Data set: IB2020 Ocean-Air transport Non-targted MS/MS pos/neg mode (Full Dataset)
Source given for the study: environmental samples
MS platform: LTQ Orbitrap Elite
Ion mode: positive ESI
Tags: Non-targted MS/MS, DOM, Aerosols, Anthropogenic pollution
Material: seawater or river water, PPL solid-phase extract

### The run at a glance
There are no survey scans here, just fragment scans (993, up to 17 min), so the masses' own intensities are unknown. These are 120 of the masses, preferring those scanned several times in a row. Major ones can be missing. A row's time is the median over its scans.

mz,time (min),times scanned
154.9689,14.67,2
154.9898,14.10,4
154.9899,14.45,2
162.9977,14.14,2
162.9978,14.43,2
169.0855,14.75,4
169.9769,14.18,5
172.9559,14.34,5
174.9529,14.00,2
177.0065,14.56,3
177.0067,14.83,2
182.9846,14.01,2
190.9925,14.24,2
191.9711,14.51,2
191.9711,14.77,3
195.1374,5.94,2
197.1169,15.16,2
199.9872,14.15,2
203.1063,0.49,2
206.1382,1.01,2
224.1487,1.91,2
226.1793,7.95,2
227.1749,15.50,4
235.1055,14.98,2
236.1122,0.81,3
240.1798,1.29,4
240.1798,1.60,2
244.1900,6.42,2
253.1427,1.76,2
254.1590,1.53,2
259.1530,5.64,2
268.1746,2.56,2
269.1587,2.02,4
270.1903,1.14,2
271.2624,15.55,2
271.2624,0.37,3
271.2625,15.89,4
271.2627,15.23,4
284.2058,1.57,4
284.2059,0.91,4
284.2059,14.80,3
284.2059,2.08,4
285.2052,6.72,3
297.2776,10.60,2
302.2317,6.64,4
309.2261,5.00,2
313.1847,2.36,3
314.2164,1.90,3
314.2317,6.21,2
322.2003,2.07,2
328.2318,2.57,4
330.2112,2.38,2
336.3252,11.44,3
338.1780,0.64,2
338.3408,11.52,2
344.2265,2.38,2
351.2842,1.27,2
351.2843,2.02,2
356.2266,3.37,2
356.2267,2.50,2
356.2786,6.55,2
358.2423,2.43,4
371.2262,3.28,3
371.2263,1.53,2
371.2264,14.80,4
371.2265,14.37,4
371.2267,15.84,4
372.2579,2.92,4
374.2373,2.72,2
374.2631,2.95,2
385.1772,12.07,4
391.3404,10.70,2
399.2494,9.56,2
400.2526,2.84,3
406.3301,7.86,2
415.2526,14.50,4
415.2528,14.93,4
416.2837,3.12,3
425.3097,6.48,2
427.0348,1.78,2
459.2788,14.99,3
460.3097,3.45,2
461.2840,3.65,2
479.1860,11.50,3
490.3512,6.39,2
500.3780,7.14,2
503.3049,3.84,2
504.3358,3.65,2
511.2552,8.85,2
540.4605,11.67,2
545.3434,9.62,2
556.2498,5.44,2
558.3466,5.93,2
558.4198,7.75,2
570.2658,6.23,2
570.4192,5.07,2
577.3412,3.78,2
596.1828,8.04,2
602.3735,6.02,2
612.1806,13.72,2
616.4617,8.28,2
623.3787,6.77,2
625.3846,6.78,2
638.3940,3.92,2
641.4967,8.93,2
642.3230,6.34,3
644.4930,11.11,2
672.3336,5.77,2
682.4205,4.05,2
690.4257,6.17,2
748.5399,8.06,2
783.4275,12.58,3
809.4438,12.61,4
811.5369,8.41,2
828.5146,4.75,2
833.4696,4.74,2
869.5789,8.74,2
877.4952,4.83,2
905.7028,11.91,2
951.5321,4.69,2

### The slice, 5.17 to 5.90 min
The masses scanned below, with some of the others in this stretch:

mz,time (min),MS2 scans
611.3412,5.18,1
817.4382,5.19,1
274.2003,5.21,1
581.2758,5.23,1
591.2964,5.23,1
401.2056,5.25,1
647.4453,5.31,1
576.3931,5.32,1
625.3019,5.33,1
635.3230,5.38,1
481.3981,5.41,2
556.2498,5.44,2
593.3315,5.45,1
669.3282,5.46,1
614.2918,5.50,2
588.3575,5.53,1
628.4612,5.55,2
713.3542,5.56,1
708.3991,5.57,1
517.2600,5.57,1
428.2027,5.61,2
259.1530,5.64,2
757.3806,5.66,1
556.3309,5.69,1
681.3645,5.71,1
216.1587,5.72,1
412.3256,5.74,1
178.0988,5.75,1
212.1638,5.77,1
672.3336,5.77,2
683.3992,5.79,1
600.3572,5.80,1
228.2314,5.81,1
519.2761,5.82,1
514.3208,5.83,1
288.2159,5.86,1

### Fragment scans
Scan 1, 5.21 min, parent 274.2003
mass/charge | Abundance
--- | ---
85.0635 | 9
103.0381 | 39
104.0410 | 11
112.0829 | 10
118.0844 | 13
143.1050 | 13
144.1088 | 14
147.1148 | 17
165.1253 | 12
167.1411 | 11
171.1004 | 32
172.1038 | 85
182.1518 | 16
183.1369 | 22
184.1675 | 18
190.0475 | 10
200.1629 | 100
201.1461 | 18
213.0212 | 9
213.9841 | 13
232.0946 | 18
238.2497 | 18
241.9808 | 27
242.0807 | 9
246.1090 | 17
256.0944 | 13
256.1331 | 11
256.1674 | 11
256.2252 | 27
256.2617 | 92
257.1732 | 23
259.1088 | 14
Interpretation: Ion formula probably C14H28NO4+.

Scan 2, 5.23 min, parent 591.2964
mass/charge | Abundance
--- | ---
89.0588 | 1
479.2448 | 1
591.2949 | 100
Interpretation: C26H48NaO13+; most likely C26H48O13 as [M+Na]+. No structure assigned. This ion alone may not settle the call. (p = 0.73).
Peak assignments:
  89.0588 = C4H9O2+
  479.2448 = C22H39O11+
  591.2949 = C26H48NaO13+ precursor

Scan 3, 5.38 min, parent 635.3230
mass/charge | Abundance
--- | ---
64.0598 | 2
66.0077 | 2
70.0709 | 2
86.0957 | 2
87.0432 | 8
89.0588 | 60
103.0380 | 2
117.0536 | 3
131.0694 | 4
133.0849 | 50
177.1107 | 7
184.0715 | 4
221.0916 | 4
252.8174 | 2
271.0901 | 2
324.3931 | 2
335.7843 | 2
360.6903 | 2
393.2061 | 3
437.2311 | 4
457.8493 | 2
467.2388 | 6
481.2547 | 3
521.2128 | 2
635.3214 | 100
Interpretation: Fragments with one fitting formula: 133.0849 C6H13O3+, 131.0694 C6H11O3+, 117.0536 C5H9O3+, 89.0588 C4H9O2+, 87.0432 C4H7O2+. Often a marker: 133.0849 (polyethylene glycol unit), 89.0588 (polyethylene glycol unit); isomers are possible.

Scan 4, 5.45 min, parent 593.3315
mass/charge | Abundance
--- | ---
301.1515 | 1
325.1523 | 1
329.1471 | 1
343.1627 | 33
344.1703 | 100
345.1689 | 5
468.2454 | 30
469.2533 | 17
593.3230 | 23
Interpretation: C33H45N4O6+; most likely C33H44N4O6 as [M+H]+. No structure assigned. (p = 0.73).
Peak assignments:
  343.1627 = C19H23N2O4+
  344.1703 = C19H24N2O4+•
  468.2454 = C26H34N3O5+
  469.2533 = C26H35N3O5+•
  593.3230 = C33H45N4O6+ precursor
Candidates for C33H44N4O6 [M+H]+, with the chance of each:
  0.16 CCC1=C(C)C(Cc2[nH]c(C=C3N=C(CC4NC(=O)C(C)C4CC)C(C)=C3CCC(=O)O)c(CCC(=O)O)c2C)NC1=O (in silico)
  0.84 not listed

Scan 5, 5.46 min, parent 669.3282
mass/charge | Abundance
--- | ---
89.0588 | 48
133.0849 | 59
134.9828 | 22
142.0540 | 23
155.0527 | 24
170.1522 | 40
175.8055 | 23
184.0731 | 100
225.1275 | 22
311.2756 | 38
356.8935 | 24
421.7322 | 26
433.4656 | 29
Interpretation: Fragments with one fitting formula: 133.0849 C6H13O3+, 89.0588 C4H9O2+. Often a marker: 133.0849 (polyethylene glycol unit), 89.0588 (polyethylene glycol unit); isomers are possible.

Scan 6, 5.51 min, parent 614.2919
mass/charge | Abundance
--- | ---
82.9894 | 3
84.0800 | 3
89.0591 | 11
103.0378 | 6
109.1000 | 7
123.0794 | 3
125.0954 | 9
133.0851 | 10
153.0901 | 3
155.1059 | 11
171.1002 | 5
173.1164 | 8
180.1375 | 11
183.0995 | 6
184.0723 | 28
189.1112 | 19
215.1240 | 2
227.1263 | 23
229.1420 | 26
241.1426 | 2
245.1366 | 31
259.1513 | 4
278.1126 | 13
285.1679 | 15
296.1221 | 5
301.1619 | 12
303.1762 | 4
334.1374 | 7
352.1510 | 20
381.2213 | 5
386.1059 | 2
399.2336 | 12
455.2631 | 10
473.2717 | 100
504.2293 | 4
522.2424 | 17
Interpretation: Ion formula probably C26H49NO13P+. (p = 0.76).
Peak assignments:
  89.0591 = C4H9O2+
  103.0378 = C4H7O3+
  109.1000 = C8H13+
  125.0954 = C8H13O+
  133.0851 = C6H13O3+
  155.1059 = C9H15O2+
  171.1002 = C9H15O3+
  173.1164 = C9H17O3+
  180.1375 = C11H18NO+
  183.0995 = C10H15O3+
  184.0723 = C5H15NO4P+
  189.1112 = C9H17O4+
  227.1263 = C12H19O4+
  229.1420 = C12H21O4+
  245.1366 = C12H21O5+
  259.1513 = C13H23O5+
  278.1126 = C11H21NO5P+
  285.1679 = C15H25O5+
  301.1619 = C15H25O6+
  473.2717 = C24H41O9+
  522.2424 = C23H41NO10P+ (C3H8O3 lost)

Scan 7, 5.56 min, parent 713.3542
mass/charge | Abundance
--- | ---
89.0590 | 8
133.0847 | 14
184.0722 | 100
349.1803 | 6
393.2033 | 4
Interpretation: Fragments with one fitting formula: 133.0847 C6H13O3+, 89.0590 C4H9O2+.

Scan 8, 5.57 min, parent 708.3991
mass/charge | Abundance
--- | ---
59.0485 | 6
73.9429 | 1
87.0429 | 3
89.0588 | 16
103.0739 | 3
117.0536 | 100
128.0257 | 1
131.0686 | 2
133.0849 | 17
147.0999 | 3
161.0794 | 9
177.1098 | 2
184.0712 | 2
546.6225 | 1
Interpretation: [M+NH4]+ of C30H58O17; a weak lead is COC(=O)COCCOCCOCCOCCOCCOCCOCCOCCOCCOCCOCCOCCOCC(=O)OC or something close to it. (p = 0.52).
Peak assignments:
  59.0485 = C3H7O+
  89.0588 = C4H9O2+
  117.0536 = C5H9O3+
  133.0849 = C6H13O3+
  161.0794 = C7H13O4+
Candidates for C30H58O17 [M+NH4]+, with the chance of each:
  0.41 COC(=O)COCCOCCOCCOCCOCCOCCOCCOCCOCCOCCOCCOCCOCC(=O)OC
  0.30 O=C(O)CCOCCOCCOCCOCCOCCOCCOCCOCCOCCOCCOCCOCCOCCC(=O)O
  0.29 not listed

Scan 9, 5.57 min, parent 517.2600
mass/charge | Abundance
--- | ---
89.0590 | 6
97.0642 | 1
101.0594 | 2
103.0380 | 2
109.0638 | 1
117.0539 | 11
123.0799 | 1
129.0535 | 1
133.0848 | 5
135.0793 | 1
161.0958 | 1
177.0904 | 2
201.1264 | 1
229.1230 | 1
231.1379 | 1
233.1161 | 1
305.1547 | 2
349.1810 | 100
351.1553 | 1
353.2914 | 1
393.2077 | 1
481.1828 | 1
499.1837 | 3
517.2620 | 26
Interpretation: Fragments with one fitting formula: 117.0539 C5H9O3+, 89.0590 C4H9O2+.

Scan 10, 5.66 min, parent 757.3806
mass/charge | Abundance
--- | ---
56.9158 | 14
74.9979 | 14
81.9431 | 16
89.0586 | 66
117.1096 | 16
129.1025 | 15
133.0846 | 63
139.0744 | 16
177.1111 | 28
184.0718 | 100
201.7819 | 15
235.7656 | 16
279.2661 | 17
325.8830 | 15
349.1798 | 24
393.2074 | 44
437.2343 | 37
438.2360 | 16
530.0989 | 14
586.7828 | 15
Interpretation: Fragments with one fitting formula: 133.0846 C6H13O3+, 89.0586 C4H9O2+. Often a marker: 133.0846 (polyethylene glycol unit), 89.0586 (polyethylene glycol unit); isomers are possible.

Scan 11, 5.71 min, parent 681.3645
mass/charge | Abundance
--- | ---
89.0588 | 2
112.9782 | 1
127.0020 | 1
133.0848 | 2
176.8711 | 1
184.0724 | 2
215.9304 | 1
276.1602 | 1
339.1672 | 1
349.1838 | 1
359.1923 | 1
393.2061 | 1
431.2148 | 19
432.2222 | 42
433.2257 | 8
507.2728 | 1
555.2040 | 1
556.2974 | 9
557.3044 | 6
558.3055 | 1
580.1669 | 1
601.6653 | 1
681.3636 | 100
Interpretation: Ion formula C30H58NaO15+; adduct and structure open. This ion alone may not settle the call.

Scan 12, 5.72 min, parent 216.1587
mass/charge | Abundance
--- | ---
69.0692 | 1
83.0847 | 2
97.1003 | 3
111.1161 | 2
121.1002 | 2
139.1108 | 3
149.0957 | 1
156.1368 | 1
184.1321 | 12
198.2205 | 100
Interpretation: C11H22NO3+; most likely C11H21NO3 as [M+H]+. No structure assigned.

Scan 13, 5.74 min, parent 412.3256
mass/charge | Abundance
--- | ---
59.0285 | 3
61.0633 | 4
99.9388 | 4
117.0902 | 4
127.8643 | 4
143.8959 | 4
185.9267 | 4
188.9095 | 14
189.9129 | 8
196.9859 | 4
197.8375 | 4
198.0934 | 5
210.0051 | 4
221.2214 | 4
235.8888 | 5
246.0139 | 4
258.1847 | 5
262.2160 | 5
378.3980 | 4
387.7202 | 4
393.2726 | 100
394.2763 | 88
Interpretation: Ion formula probably C20H46NO7+. This scan alone may not settle the call.

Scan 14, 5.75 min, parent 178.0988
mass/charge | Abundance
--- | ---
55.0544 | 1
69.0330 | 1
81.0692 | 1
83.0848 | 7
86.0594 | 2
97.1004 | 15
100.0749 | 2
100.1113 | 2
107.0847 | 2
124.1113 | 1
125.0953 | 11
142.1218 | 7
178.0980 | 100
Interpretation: Tentatively 8-chlorooctanamide, NC(=O)CCCCCCCCl (C8H16ClNO, [M+H]+). (p = 0.64).
Peak assignments:
  55.0544 = C4H7+
  69.0330 = C4H5O+
  83.0848 = C6H11+ (C2H6ClNO lost)
  86.0594 = C4H8NO+ (C4H9Cl lost)
  97.1004 = C7H13+ (CH4ClNO lost)
  100.0749 = C5H10NO+ (C3H7Cl lost)
  100.1113 = C6H14N+ (C2H3ClO lost)
  142.1218 = C8H16NO+ (HCl lost)
  178.0980 = C8H17ClNO+ precursor
Candidates for C8H16ClNO [M+H]+, with the chance of each:
  0.64 8-chlorooctanamide, NC(=O)CCCCCCCCl
  0.36 not listed

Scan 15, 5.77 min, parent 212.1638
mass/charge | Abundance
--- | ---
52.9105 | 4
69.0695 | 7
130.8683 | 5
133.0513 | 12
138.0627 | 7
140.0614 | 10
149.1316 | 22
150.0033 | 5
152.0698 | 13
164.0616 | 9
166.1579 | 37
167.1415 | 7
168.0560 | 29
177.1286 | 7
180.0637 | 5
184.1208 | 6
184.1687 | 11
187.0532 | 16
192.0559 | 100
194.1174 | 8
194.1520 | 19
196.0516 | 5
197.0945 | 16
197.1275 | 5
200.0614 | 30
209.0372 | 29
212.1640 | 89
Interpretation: Ion formula probably C12H22NO2+.

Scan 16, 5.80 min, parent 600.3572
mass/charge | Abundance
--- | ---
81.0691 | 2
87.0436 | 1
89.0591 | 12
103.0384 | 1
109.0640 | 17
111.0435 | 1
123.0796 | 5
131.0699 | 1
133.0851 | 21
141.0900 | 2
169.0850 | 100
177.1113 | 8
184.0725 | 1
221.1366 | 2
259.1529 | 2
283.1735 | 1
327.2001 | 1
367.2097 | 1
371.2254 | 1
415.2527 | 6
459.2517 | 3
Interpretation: Ion formula probably C27H54NO13+. (p = 0.51).
Peak assignments:
  89.0591 = C4H9O2+
  109.0640 = C7H9O+
  123.0796 = C8H11O+
  133.0851 = C6H13O3+
  169.0850 = C9H13O3+
  177.1113 = C8H17O4+

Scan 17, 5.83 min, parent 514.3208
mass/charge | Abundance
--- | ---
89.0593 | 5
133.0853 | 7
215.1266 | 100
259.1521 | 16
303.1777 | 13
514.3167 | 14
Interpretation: C23H48NO11+; most likely C23H44O11 as [M+NH4]+. No structure assigned. (p = 0.88).
Peak assignments:
  89.0593 = C4H9O2+
  133.0853 = C6H13O3+
  215.1266 = C11H19O4+
  259.1521 = C13H23O5+
  514.3167 = C23H48NO11+ precursor
Candidates for C23H44O11 [M+NH4]+, with the chance of each:
  0.15 O=C(O)CCCCCCCC(=O)OCCOCCOCCOCCOCCOCCOCCO (in silico)
  0.07 O=C(CCCCCCCC(=O)OCCOCCOCCOCCO)OCCOCCOCCO (in silico)
  0.78 not listed

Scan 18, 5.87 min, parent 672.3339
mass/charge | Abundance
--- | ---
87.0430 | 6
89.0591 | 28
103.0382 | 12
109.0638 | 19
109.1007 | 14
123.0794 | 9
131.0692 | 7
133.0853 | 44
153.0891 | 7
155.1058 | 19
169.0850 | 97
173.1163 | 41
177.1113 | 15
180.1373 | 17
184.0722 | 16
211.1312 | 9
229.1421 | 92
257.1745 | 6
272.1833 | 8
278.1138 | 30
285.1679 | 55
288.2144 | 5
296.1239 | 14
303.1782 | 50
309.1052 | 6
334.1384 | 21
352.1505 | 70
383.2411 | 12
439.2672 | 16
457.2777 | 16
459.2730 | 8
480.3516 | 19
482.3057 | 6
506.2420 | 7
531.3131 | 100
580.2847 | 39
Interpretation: Ion formula probably C29H55NO14P+. (p = 0.71).
Peak assignments:
  87.0430 = C4H7O2+
  89.0591 = C4H9O2+
  103.0382 = C4H7O3+
  109.0638 = C7H9O+
  109.1007 = C8H13+
  123.0794 = C8H11O+
  131.0692 = C6H11O3+
  133.0853 = C6H13O3+
  153.0891 = C9H13O2+
  155.1058 = C9H15O2+
  169.0850 = C9H13O3+
  173.1163 = C9H17O3+
  177.1113 = C8H17O4+
  180.1373 = C11H18NO+
  184.0722 = C5H15NO4P+
  211.1312 = C12H19O3+
  229.1421 = C12H21O4+
  272.1833 = C14H26NO4+
  278.1138 = C11H21NO5P+
  285.1679 = C15H25O5+
  288.2144 = C15H30NO4+
  296.1239 = C11H23NO6P+
  303.1782 = C15H27O6+
  334.1384 = C14H25NO6P+
  352.1505 = C14H27NO7P+
  383.2411 = C21H35O6+
  439.2672 = C24H39O7+
  457.2777 = C24H41O8+
  531.3131 = C27H47O10+
  580.2847 = C26H47NO11P+ (C3H8O3 lost)

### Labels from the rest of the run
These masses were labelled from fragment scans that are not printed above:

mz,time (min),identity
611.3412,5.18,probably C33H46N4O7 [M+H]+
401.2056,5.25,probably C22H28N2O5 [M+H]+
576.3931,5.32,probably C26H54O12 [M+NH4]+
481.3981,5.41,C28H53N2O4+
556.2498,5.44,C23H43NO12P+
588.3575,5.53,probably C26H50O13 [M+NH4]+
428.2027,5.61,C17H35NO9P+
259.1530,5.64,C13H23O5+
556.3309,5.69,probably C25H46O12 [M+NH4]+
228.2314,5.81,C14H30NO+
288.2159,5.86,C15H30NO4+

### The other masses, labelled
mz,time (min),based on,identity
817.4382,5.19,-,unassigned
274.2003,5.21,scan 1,tentatively C14H28NO4+
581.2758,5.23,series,"likely a PEG-type polymer or detergent, in a series with steps of C2H4O"
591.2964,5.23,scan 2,probably C26H48O13 [M+Na]+
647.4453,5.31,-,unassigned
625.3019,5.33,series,"likely a PEG-type polymer or detergent, in a series with steps of C2H4O"
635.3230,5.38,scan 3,unassigned
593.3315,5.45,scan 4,probably C33H44N4O6 [M+H]+
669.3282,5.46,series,"likely a PEG-type polymer or detergent, in a series with steps of C2H4O"
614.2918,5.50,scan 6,tentatively C26H49NO13P+
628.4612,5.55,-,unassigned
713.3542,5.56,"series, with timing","probably [M+Na]+ of the molecule that gives 708.3991 (C30H58O17), usually a lab contaminant"
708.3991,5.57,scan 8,"tentatively COC(=O)COCCOCCOCCOCCOCCOCCOCCOCCOCCOCCOCCOCCOCC(=O)OC or an isomer, C30H58O17 [M+NH4]+, usually a lab contaminant"
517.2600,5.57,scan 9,unassigned
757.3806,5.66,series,"likely a PEG-type polymer or detergent, in a series with steps of C2H4O"
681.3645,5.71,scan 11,probably C30H58NaO15+
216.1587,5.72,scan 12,probably C11H21NO3 [M+H]+
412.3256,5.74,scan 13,tentatively C20H46NO7+
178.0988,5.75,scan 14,"tentatively 8-chlorooctanamide, C8H16ClNO [M+H]+"
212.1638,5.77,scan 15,tentatively C12H22NO2+
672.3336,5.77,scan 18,tentatively C29H55NO14P+
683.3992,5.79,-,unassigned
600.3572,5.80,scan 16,tentatively C27H54NO13+
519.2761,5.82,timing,"probably [M+Na]+ of the molecule that gives 514.3208 (C23H44O11), in a PEG-type series, so probably a contaminant"
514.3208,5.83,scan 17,"probably C23H44O11 [M+NH4]+, in a PEG-type series, so probably a contaminant"

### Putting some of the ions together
- At 5.57 min, 2 masses probably come from one molecule, tentatively COC(=O)COCCOCCOCCOCCOCCOCCOCCOCCOCCOCCOCCOCCOCC(=O)OC or an isomer (C30H58O17), usually a lab contaminant: 708.3991 [M+NH4]+ and 713.3542 [M+Na]+.
- At 5.83 min, 2 masses probably come from one molecule, C23H44O11, in a PEG-type series, so probably a contaminant: 514.3208 [M+NH4]+ and 519.2761 [M+Na]+.